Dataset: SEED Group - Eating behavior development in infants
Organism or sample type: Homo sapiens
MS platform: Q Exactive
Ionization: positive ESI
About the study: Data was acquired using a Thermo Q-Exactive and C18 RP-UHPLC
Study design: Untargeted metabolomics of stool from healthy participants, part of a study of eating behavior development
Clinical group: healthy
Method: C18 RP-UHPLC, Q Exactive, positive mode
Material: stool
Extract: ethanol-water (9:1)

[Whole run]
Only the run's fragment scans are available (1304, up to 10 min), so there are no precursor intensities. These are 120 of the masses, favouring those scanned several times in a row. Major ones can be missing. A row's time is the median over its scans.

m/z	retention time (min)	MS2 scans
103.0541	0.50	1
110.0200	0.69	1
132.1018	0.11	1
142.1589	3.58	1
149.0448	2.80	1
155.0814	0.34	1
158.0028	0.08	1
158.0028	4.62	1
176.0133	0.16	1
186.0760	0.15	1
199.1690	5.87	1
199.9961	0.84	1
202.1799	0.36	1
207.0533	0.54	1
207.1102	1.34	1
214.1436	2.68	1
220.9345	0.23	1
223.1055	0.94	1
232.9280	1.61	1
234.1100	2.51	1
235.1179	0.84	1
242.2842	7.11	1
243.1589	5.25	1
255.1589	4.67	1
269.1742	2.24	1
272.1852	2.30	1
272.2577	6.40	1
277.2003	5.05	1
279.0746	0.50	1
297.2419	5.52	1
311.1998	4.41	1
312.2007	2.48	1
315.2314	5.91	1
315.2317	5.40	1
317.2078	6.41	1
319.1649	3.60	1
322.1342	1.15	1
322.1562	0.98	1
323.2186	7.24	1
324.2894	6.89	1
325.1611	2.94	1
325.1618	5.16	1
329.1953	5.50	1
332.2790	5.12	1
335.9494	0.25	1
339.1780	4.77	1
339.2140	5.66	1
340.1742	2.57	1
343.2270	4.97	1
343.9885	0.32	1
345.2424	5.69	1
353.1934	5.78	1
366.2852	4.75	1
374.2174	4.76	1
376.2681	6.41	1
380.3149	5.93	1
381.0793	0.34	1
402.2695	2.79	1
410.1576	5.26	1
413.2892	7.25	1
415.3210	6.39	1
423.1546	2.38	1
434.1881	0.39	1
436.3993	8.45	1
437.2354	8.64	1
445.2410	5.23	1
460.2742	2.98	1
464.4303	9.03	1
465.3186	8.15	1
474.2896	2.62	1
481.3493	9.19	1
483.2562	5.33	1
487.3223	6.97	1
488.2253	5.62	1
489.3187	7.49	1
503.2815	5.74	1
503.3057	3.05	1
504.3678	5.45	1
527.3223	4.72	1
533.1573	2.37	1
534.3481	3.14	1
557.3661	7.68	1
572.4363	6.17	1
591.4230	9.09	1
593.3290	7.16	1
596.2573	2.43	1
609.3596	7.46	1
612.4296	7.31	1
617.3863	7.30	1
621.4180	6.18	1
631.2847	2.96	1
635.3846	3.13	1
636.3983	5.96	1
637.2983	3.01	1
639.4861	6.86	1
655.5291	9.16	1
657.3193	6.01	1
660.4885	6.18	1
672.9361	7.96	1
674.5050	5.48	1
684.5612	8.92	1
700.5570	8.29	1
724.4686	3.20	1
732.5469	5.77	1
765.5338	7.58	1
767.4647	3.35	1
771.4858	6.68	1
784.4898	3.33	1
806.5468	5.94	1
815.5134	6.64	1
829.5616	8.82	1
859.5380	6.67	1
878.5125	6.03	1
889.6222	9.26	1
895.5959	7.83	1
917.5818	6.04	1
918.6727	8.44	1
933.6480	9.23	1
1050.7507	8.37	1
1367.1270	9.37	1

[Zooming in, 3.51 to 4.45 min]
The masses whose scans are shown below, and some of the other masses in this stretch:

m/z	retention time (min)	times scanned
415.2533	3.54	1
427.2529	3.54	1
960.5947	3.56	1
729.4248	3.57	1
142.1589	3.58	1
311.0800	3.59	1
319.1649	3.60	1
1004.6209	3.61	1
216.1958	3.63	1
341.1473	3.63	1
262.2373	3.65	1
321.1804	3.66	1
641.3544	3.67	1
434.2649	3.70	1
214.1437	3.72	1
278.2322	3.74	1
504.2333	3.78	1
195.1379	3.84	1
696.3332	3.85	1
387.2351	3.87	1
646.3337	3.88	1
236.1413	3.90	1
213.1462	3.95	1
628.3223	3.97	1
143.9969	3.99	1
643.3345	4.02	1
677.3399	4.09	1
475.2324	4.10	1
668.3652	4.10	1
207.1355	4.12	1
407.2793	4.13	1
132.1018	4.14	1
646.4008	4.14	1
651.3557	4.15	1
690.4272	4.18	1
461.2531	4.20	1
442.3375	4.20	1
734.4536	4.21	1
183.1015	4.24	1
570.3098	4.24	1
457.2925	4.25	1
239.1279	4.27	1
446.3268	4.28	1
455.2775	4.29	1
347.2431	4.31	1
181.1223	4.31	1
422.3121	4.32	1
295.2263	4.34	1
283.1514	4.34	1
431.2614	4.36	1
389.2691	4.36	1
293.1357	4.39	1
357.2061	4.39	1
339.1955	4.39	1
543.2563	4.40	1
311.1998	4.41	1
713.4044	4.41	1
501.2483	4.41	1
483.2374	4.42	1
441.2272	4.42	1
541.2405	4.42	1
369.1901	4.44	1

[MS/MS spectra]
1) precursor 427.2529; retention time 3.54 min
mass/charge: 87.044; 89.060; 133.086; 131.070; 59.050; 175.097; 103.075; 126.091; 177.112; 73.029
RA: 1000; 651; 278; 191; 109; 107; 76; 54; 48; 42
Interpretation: Likely formula C19H38O10 ([M+H]+, ion C19H39O10+).
Candidates for C19H38O10 [M+H]+, with the chance of each: COCCOCCOCCOCCOCCOCCOCCOCCC(=O)OC (30%); CCOC(=O)CCOCCOCCOCCOCCOCCOCCOCCO (3%); something else (67%)
Fragment ions: 59.050 C3H7O+; 73.029 C3H5O2+; 87.044 C4H7O2+; 89.060 C4H9O2+; 103.075 C5H11O2+; 131.070 C6H11O3+; 175.097 C8H15O4+; 177.112 C8H17O4+

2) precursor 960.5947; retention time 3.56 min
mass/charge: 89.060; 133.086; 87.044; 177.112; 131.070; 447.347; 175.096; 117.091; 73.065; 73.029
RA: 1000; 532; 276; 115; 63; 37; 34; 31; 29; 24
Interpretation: Likely OCCOCCOCCOCCOCCOCCOCCOCCOCCOCCOCCOCCOCCOCCOCCOCCOCCOCCOCCOCCOCCO (C42H86O22, [M+NH4]+). Likely class: Organooxygen compounds.
Candidates for C42H86O22 [M+NH4]+, with the chance of each: OCCOCCOCCOCCOCCOCCOCCOCCOCCOCCOCCOCCOCCOCCOCCOCCOCCOCCOCCOCCOCCO (77%); something else (23%)
Fragment ions: 87.044 C4H7O2+; 89.060 C4H9O2+ (*CCOCCO); 131.070 C6H11O3+; 177.112 C8H17O4+ (*CCOCCOCCOCCO)

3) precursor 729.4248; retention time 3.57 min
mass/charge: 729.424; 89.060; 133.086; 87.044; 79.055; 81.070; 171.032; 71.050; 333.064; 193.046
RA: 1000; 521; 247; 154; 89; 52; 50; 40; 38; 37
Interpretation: Small ions: 89.060 C4H9O2+, 87.044 C4H7O2+, 81.070 C6H9+, 79.055 C6H7+, 71.050 C4H7O+.

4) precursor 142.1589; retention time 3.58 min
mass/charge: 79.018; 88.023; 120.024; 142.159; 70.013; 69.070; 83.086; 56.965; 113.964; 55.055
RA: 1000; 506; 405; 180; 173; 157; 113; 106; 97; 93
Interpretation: Composition C9H20N+; not identified further. Some main peaks are unassigned, so the spectrum may be mixed.

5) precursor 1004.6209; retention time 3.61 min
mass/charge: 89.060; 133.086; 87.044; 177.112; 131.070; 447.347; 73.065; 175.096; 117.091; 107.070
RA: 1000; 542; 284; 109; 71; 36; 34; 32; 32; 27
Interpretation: Likely OCCOCCOCCOCCOCCOCCOCCOCCOCCOCCOCCOCCOCCOCCOCCOCCOCCOCCOCCOCCOCCOCCO (C44H90O23, [M+NH4]+). Likely class: Organooxygen compounds.
Candidates for C44H90O23 [M+NH4]+, with the chance of each: OCCOCCOCCOCCOCCOCCOCCOCCOCCOCCOCCOCCOCCOCCOCCOCCOCCOCCOCCOCCOCCOCCO (75%); something else (25%)
Fragment ions: 87.044 C4H7O2+; 89.060 C4H9O2+ (*CCOCCO); 131.070 C6H11O3+; 177.112 C8H17O4+ (*CCOCCOCCOCCO)

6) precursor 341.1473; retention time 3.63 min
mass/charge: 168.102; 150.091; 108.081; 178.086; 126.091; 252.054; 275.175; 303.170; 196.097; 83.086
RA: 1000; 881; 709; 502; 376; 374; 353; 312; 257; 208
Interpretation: Best ion formula, uncertain: C17H22N2NaO4+. A better scan would help confirm this.
Fragment ions: 83.086 C6H11+; 108.081 C7H10N+; 126.091 C7H12NO+; 150.091 C9H12NO+ (C8H10NNaO3 lost); 168.102 C9H14NO2+ (C8H8NNaO2 lost); 178.086 C10H12NO2+ (C7H10NNaO2 lost); 196.097 C10H14NO3+ (C7H8NNaO lost)

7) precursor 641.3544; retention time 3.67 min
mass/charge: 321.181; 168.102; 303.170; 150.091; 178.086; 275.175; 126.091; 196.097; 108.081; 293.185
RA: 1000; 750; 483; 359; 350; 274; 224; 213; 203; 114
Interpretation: Best ion formula, uncertain: C34H49N4O8+. Another ion of the same compound would help confirm this.
Fragment ions: 108.081 C7H10N+; 126.091 C7H12NO+; 150.091 C9H12NO+; 168.102 C9H14NO2+; 178.086 C10H12NO2+; 196.097 C10H14NO3+; 275.175 C16H23N2O2+; 293.185 C16H25N2O3+; 303.170 C17H23N2O3+; 321.181 C17H25N2O4+

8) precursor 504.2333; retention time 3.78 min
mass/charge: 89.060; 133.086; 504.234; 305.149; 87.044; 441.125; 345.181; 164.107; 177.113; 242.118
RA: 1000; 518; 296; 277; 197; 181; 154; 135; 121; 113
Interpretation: Best ion formula, uncertain: C25H34N3O8+.
Fragment ions: 87.044 C4H7O2+; 89.060 C4H9O2+; 164.107 C10H14NO+; 177.113 C8H17O4+; 242.118 C15H16NO2+; 305.149 C16H21N2O4+ (C9H13NO4 lost); 345.181 C19H25N2O4+ (C6H9NO4 lost); 504.234 C25H34N3O8+ precursor

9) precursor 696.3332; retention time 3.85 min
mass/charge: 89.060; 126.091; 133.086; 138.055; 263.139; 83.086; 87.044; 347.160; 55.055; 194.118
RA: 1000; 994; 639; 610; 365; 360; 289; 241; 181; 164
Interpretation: Small ions: 138.055 C7H8NO2+, 126.091 C7H12NO+, 89.060 C4H9O2+, 87.044 C4H7O2+, 83.086 C6H11+, 55.055 C4H7+.

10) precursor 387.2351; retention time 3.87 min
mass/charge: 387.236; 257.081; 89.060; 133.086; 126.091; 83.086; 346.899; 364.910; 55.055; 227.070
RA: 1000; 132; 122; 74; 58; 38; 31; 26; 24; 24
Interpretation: Composition C18H36NaO7+; not identified further. Another ion of the same compound would help confirm this.

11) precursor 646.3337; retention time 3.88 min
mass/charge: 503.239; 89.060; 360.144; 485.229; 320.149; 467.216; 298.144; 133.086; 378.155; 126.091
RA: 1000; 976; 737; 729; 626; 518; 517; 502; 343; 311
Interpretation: Small ions: 126.091 C7H12NO+, 89.060 C4H9O2+. Tentative formulas, best first: C33H48N3O10+ 0.22.

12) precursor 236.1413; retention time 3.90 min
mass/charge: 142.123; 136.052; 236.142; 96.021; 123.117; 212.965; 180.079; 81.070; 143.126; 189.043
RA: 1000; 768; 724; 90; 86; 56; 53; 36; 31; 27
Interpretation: Best ion formula, uncertain: C11H23ClNO2+. A better scan would help confirm this.
Candidates for C11H22ClNO2 [M+H]+, with the chance of each: CC1(C)CC(O)CC(C)(C)N1OCCCl (in silico) (12%); something else (88%)
Fragment ions: 96.021 C2H7ClNO+ (C9H16O lost); 123.117 C9H15+; 136.052 C5H11ClNO+ (C6H12O lost); 142.123 C8H16NO+ (C3H7ClO lost); 180.079 C7H15ClNO2+ (C4H8 lost); 236.142 C11H23ClNO2+ precursor

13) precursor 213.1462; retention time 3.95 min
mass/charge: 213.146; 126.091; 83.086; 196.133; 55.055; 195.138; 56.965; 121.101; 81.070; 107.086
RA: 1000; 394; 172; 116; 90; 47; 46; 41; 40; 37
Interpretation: No confident match or formula.

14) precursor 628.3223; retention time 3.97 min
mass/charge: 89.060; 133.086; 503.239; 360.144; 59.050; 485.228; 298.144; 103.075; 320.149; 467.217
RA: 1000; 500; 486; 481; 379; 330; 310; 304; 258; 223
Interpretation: Tentative formulas, best first: C31H51NO10P+ 0.63; C33H46N3O9+ 0.22. Top candidate: [M+H]+ of C31H50NO10P. If C31H51NO10P+: fragment formulas: 503.239 C24H40O9P+, 485.228 C24H38O8P+, 467.217 C24H36O7P+, 360.144 C19H22NO6+, 320.149 C17H22NO5+, 298.144 C18H20NO3+, 103.075 C5H11O2+, 89.060 C4H9O2+, 59.050 C3H7O+.

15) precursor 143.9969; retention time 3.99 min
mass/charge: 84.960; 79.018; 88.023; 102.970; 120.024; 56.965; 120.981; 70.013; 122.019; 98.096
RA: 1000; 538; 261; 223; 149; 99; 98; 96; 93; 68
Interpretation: Reads as inorganic or metal-containing ion. A better scan would help confirm this.

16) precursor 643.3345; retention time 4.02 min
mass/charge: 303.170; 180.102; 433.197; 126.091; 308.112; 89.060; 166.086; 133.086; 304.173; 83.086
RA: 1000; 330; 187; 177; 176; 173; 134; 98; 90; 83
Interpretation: Likely formula C33H46N4O9 ([M+H]+, ion C33H47N4O9+).
Fragment ions: 83.086 C6H11+; 126.091 C7H12NO+; 166.086 C9H12NO2+; 180.102 C10H14NO2+; 303.170 C17H23N2O3+; 308.112 C15H18NO6+; 433.197 C22H29N2O7+

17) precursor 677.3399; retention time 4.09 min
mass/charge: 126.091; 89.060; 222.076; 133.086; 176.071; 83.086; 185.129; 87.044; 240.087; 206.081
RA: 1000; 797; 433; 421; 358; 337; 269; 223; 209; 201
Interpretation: Small ions: 126.091 C7H12NO+, 89.060 C4H9O2+, 87.044 C4H7O2+, 83.086 C6H11+.

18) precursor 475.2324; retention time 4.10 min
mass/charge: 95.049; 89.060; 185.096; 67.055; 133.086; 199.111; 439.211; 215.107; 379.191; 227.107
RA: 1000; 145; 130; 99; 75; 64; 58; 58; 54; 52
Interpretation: Composition C26H35O8+; not identified further.
Fragment ions: 67.055 C5H7+; 89.060 C4H9O2+; 95.049 C6H7O+; 185.096 C13H13O+; 199.111 C14H15O+; 215.107 C14H15O2+; 227.107 C15H15O2+; 379.191 C24H27O4+; 439.211 C26H31O6+ (2 H2O lost)

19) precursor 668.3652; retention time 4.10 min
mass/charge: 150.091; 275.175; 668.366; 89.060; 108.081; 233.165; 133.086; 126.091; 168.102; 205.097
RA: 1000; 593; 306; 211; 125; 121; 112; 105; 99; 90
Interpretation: Small ions: 150.091 C9H12NO+, 126.091 C7H12NO+, 108.081 C7H10N+, 89.060 C4H9O2+.

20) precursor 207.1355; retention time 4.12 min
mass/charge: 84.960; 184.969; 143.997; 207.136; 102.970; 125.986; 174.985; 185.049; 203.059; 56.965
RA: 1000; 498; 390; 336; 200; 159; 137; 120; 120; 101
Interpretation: Composition C11H20NaO2+; not identified further. Another ion of the same compound would help confirm this. Some main peaks are unassigned, so the spectrum may be mixed.

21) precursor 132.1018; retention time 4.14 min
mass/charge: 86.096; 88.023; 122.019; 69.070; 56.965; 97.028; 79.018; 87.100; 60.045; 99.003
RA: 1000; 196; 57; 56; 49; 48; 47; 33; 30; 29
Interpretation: [M+H]+ of C6H13NO2; a weak lead is Leucine, CC(C)CC(N)C(=O)O or something close to it. Likely class: Carboxylic acids and derivatives.
Fragment ions: 69.070 C5H9+ (CH5NO2 lost); 86.096 C5H12N+ (CH2O2 lost)

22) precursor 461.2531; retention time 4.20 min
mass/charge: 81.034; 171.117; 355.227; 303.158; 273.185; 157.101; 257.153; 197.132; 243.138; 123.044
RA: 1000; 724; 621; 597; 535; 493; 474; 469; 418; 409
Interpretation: Likely formula C26H36O7 ([M+H]+, ion C26H37O7+).
Fragment ions: 81.034 C5H5O+; 123.044 C7H7O2+; 157.101 C12H13+; 171.117 C13H15+; 197.132 C15H17+; 243.138 C16H19O2+; 257.153 C17H21O2+; 273.185 C18H25O2+ (C8H12O5 lost); 303.158 C18H23O4+ (C8H14O3 lost); 355.227 C23H31O3+ (C3H6O4 lost)

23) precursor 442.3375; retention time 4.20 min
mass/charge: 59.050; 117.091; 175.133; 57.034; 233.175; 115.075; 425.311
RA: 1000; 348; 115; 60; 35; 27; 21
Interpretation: Likely PPG (7), CC(O)COC(C)COC(C)COC(C)COC(C)COC(C)COC(C)CO (C21H44O8, [M+NH4]+). Likely class: Organooxygen compounds.
Candidates for C21H44O8 [M+NH4]+, with the chance of each: PPG (7), CC(O)COC(C)COC(C)COC(C)COC(C)COC(C)COC(C)CO (86%); CC(O)COCC(C)OCC(C)OCC(C)OCC(C)OCC(C)OCC(C)O (3%); something else (11%)
Fragment ions: 57.034 C3H5O+; 59.050 C3H7O+; 117.091 C6H13O2+; 175.133 C9H19O3+

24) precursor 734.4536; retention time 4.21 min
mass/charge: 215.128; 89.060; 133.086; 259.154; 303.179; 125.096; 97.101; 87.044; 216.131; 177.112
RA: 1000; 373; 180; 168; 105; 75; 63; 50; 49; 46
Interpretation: Likely formula C33H64O16 ([M+NH4]+, ion C33H68NO16+).
Fragment ions: 87.044 C4H7O2+; 89.060 C4H9O2+; 97.101 C7H13+; 125.096 C8H13O+; 177.112 C8H17O4+; 215.128 C11H19O4+; 259.154 C13H23O5+; 303.179 C15H27O6+

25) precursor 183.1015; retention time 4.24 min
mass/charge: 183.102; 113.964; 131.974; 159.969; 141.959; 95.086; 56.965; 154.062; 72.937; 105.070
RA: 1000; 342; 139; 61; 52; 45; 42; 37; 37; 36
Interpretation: Likely formula C10H14O3 ([M+H]+, ion C10H15O3+).

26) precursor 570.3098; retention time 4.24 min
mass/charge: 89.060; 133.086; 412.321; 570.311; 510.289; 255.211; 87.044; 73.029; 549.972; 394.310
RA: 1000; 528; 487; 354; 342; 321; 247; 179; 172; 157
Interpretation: Likely formula C29H47NO8S ([M+H]+, ion C29H48NO8S+). Likely class: Steroids and steroid derivatives. A better scan would help confirm this.
Fragment ions: 73.029 C3H5O2+; 87.044 C4H7O2+; 255.211 C19H27+; 394.310 C27H40NO+; 412.321 C27H42NO2+ (C2H6O6S lost); 510.289 C27H44NO6S+ (C2H4O2 lost); 570.311 C29H48NO8S+ precursor

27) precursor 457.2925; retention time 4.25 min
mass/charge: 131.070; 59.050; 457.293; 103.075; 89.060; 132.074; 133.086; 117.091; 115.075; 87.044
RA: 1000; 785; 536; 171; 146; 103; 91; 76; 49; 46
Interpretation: Best ion formula, uncertain: C26H42NaO5+. Another ion of the same compound would help confirm this.
Fragment ions: 59.050 C3H7O+; 87.044 C4H7O2+; 103.075 C5H11O2+; 115.075 C6H11O2+; 117.091 C6H13O2+; 131.070 C6H11O3+; 457.293 C26H42NaO5+ precursor

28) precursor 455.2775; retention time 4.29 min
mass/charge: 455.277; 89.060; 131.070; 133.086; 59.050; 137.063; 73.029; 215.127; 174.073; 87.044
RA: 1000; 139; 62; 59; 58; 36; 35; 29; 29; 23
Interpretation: Best ion formula, uncertain: C26H40NaO5+. Another ion of the same compound would help confirm this.
Fragment ions: 59.050 C3H7O+; 73.029 C3H5O2+; 87.044 C4H7O2+; 131.070 C6H11O3+; 215.127 C11H19O4+; 455.277 C26H40NaO5+ precursor

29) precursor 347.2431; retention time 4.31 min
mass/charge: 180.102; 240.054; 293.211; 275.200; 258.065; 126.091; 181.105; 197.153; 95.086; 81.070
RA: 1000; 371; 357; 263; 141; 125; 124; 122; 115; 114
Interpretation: Best ion formula, uncertain: C18H35O6+. A better scan would help confirm this. Some main peaks are unassigned, so the spectrum may be mixed.

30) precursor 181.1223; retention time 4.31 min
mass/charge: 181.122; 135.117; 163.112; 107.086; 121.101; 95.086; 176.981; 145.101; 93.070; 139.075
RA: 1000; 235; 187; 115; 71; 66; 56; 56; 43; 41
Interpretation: Likely Dihydroactinidiolide, CC1(C)CCCC2(C)OC(=O)C=C12 (C11H16O2, [M+H]+). Likely class: Benzofurans.
Candidates for C11H16O2 [M+H]+, with the chance of each: Dihydroactinidiolide, CC1(C)CCCC2(C)OC(=O)C=C12 (81%); something else (19%)
Fragment ions: 93.070 C7H9+ (C4H8O2 lost); 95.086 C7H11+ (C4H6O2 lost); 107.086 C8H11+ (C3H6O2 lost); 121.101 C9H13+ (C2H4O2 lost); 135.117 C10H15+ (CH2O2 lost); 139.075 C8H11O2+ (C3H6 lost); 145.101 C11H13+ (2 H2O lost); 163.112 C11H15O+ (H2O lost); 181.122 C11H17O2+ precursor

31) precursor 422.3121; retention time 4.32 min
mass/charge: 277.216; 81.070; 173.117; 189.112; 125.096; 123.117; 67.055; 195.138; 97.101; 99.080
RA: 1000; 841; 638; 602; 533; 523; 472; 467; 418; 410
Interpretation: Likely the lipid MG 18:1;O3 (C21H40O7, [M+NH4]+).
Fragment ions: 67.055 C5H7+; 81.070 C6H9+; 97.101 C7H13+; 99.080 C6H11O+; 123.117 C9H15+; 125.096 C8H13O+; 173.117 C9H17O3+; 189.112 C9H17O4+; 195.138 C12H19O2+; 277.216 C18H29O2+

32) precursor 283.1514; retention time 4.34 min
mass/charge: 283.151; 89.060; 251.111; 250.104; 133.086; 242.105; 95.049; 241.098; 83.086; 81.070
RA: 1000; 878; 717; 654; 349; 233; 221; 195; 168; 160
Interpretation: Best ion formula, uncertain: C13H24NaO5+. A better scan would help confirm this.
Fragment ions: 81.070 C6H9+; 83.086 C6H11+; 89.060 C4H9O2+ (C9H15NaO3 lost); 95.049 C6H7O+; 283.151 C13H24NaO5+ precursor

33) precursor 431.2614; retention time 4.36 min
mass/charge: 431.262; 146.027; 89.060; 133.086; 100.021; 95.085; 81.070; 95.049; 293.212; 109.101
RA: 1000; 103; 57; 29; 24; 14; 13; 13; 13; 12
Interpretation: Small ions: 109.101 C8H13+, 95.085 C7H11+, 89.060 C4H9O2+, 81.070 C6H9+.

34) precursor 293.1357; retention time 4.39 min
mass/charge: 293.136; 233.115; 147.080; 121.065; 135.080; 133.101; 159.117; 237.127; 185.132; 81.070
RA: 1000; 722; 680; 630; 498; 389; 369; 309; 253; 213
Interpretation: Best ion formula, uncertain: C14H22NaO5+.
Candidates for C14H22O5 [M+Na]+, with the chance of each: CC(=O)OCC1C2(C)CCC(O2)C1(C)COC(C)=O (15%); C=CC(C)(C)C(C=C(C)COC(C)=O)OC(=O)CO (in silico) (4%); something else (81%)
Fragment ions: 81.070 C6H9+; 121.065 C8H9O+ (C6H13NaO4 lost); 135.080 C9H11O+ (C5H11NaO4 lost); 147.080 C10H11O+; 159.117 C12H15+; 233.115 C12H18NaO3+ (C2H4O2 lost); 293.136 C14H22NaO5+ precursor

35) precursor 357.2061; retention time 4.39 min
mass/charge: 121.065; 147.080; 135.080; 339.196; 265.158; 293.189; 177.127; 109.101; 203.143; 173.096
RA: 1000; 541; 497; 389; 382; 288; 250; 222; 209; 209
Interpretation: Composition C22H29O4+; not identified further. Likely class: Steroids and steroid derivatives.
Fragment ions: 109.101 C8H13+; 121.065 C8H9O+; 135.080 C9H11O+; 147.080 C10H11O+; 173.096 C12H13O+ (C10H16O3 lost); 177.127 C12H17O+ (C10H12O3 lost); 203.143 C14H19O+ (C8H10O3 lost); 265.158 C19H21O+ (C3H8O3 lost); 293.189 C21H25O+ (CH2O2 + H2O lost); 339.196 C22H27O3+ (H2O lost)

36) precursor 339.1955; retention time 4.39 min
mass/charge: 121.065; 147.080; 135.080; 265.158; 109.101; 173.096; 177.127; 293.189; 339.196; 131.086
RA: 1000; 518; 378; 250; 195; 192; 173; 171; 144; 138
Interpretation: Level 3: related to the [M+H]+ ion of 17alpha-Ethinylestradiol-3-methylether, C#CC1(O)CCC2C3CCc4cc(OC)ccc4C3CCC21C, with +CO (+27.9949 Da). 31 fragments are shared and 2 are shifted. Formula C22H26O3, [M+H]+. Treat the relationship as a lead only.
Fragment ions: 109.101 C8H13+; 121.065 C8H9O+; 131.086 C10H11+; 135.080 C9H11O+; 147.080 C10H11O+ (C12H16O2 lost); 173.096 C12H13O+ (C10H14O2 lost); 177.127 C12H17O+ (C10H10O2 lost); 265.158 C19H21O+ (C3H6O2 lost); 293.189 C21H25O+ (CH2O2 lost); 339.196 C22H27O3+ precursor

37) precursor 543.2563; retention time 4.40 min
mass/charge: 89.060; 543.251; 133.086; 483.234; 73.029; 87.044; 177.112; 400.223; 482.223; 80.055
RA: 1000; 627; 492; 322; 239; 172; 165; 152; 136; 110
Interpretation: Mass differences fit C2H4O2 to 483.234. Small ions: 89.060 C4H9O2+, 87.044 C4H7O2+, 73.029 C3H5O2+.

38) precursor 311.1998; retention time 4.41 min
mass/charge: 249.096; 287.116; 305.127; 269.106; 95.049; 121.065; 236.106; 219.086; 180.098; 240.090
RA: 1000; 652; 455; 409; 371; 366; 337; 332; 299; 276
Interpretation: Best ion formula, uncertain: C21H27O2+. Some main peaks are unassigned, so the spectrum may be mixed.

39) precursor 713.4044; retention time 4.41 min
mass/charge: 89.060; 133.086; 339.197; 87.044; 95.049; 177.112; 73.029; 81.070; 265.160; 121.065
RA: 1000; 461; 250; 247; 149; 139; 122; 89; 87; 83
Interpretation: Best ion formula, uncertain: C44H57O8+.
Fragment ions: 73.029 C3H5O2+; 81.070 C6H9+; 87.044 C4H7O2+; 95.049 C6H7O+; 121.065 C8H9O+; 265.160 C19H21O+; 339.197 C22H27O3+

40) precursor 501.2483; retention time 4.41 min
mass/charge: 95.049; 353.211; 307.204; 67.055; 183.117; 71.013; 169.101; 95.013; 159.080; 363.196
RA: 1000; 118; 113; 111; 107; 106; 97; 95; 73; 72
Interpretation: Composition C28H37O8+; not identified further.
Fragment ions: 67.055 C5H7+; 71.013 C3H3O2+; 95.013 C5H3O2+; 95.049 C6H7O+; 159.080 C11H11O+; 169.101 C13H13+; 183.117 C14H15+; 307.204 C22H27O+ (C6H10O7 lost); 353.211 C23H29O3+ (C5H8O5 lost); 363.196 C24H27O3+ (C4H10O5 lost)

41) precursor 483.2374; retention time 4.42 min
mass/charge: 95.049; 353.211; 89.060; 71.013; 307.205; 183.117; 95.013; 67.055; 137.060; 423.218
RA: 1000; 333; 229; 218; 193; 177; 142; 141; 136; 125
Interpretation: [M+H]+ of C28H34O7; a weak lead is Gedunin, CC(=O)OC1CC2C(C)(C)C(=O)C=CC2(C)C2CCC3(C)C(c4ccoc4)OC(=O)C4OC43C12C or something close to it.
Candidates for C28H34O7 [M+H]+, with the chance of each: Gedunin, CC(=O)OC1CC2C(C)(C)C(=O)C=CC2(C)C2CCC3(C)C(c4ccoc4)OC(=O)C4OC43C12C (27%); CC(=O)OC1CC2C(C)(C)C(=O)C3OC3C2(C)C2CCC3(C)C(=CC(=O)OC3c3ccoc3)C12C (18%); CC(=O)OC1CC2C(C)(C)C=CC(=O)C2(C)C2CCC3(C)C(c4ccoc4)OC(=O)C4OC43C12C (8%); something else (47%)
Fragment ions: 67.055 C5H7+; 71.013 C3H3O2+; 95.013 C5H3O2+; 95.049 C6H7O+; 137.060 C8H9O2+; 183.117 C14H15+; 307.205 C22H27O+ (C6H8O6 lost); 353.211 C23H29O3+ (C5H6O4 lost); 423.218 C26H31O5+ (C2H4O2 lost)

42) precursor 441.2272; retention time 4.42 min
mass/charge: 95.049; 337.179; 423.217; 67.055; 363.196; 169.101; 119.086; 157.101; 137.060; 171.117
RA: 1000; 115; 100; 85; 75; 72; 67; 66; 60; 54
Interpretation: Composition C26H33O6+; not identified further.
Fragment ions: 67.055 C5H7+; 95.049 C6H7O+; 119.086 C9H11+; 137.060 C8H9O2+; 157.101 C12H13+; 169.101 C13H13+; 171.117 C13H15+; 337.179 C22H25O3+ (C4H8O3 lost); 363.196 C24H27O3+ (C2H6O3 lost); 423.217 C26H31O5+ (H2O lost)

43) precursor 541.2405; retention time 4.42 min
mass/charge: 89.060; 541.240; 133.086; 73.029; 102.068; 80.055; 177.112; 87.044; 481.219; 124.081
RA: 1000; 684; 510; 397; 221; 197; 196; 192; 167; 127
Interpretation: Likely formula C28H38O9 ([M+Na]+, ion C28H38NaO9+). A better scan would help confirm this.
Fragment ions: 73.029 C3H5O2+; 87.044 C4H7O2+; 89.060 C4H9O2+; 177.112 C8H17O4+; 481.219 C26H34NaO7+ (C2H4O2 lost); 541.240 C28H38NaO9+ precursor

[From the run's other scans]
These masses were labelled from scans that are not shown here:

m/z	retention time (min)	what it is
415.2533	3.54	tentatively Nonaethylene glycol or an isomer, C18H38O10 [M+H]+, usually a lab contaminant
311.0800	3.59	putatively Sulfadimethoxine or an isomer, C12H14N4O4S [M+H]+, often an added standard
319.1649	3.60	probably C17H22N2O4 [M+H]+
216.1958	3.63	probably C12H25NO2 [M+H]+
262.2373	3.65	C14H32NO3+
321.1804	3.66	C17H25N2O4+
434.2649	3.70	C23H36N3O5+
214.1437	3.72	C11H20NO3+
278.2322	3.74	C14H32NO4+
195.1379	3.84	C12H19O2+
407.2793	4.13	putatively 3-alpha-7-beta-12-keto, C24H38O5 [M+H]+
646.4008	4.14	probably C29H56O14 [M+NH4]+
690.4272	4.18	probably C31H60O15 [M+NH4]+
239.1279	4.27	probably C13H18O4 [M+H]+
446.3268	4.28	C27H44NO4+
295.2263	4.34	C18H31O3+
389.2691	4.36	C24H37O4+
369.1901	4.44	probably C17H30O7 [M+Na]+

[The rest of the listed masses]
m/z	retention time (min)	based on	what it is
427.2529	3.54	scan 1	probably C19H38O10 [M+H]+
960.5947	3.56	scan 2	likely OCCOCCOCCOCCOCCOCCOCCOCCOCCOCCOCCOCCOCCOCCOCCOCCOCCOCCOCCOCCOCCO, C42H86O22 [M+NH4]+, usually a lab contaminant
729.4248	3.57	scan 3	not assigned
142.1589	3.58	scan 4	probably C9H20N+ (the spectrum may be mixed)
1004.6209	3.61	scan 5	likely OCCOCCOCCOCCOCCOCCOCCOCCOCCOCCOCCOCCOCCOCCOCCOCCOCCOCCOCCOCCOCCOCCO, C44H90O23 [M+NH4]+, usually a lab contaminant
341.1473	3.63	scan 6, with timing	probably [M+Na]+ of the molecule that gives 319.1649 (C17H22N2O4)
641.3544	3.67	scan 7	tentatively C34H49N4O8+
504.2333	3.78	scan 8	tentatively C25H34N3O8+
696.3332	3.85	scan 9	not assigned
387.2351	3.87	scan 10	probably C18H36NaO7+
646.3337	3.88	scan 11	not assigned
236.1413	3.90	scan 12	tentatively C11H23ClNO2+
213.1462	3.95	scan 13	not assigned
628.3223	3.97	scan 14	not assigned
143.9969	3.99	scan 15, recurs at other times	probably an inorganic or metal-containing ion (perhaps background, or a peak's tail)
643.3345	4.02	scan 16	probably C33H46N4O9 [M+H]+
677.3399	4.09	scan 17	not assigned
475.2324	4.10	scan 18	C26H35O8+
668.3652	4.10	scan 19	not assigned
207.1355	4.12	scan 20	probably C11H20NaO2+ (the spectrum may be mixed)
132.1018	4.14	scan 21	tentatively Leucine or an isomer, C6H13NO2 [M+H]+
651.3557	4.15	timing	probably [M+Na]+ of the molecule that gives 646.4008 (C29H56O14)
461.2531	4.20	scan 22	probably C26H36O7 [M+H]+
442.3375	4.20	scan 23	likely PPG (7), C21H44O8 [M+NH4]+, usually a lab contaminant
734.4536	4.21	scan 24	probably C33H64O16 [M+NH4]+
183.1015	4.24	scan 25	probably C10H14O3 [M+H]+
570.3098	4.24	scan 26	probably C29H47NO8S [M+H]+
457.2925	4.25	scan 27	tentatively C26H42NaO5+
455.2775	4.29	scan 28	tentatively C26H40NaO5+
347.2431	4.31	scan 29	tentatively C18H35O6+ (the spectrum may be mixed)
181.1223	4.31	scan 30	likely Dihydroactinidiolide, C11H16O2 [M+H]+
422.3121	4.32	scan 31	likely MG 18:1;O3, C21H40O7 [M+NH4]+
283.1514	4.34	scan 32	tentatively C13H24NaO5+
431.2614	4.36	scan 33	not assigned
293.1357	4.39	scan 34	tentatively C14H22NaO5+
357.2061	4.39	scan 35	C22H29O4+
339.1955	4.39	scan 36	probably C22H26O3 [M+H]+
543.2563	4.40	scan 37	not assigned
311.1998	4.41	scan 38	tentatively C21H27O2+ (the spectrum may be mixed)
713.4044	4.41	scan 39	tentatively C44H57O8+
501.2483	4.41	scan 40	C28H37O8+
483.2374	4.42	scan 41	tentatively Gedunin or an isomer, C28H34O7 [M+H]+
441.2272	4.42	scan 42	C26H33O6+
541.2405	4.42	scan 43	probably C28H38O9 [M+Na]+

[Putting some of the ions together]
- At 3.60 min, 2 masses probably come from one molecule, C17H22N2O4: 319.1649 [M+H]+ and 341.1473 [M+Na]+.
- At 4.14 min, 2 masses probably come from one molecule, C29H56O14: 646.4008 [M+NH4]+ and 651.3557 [M+Na]+.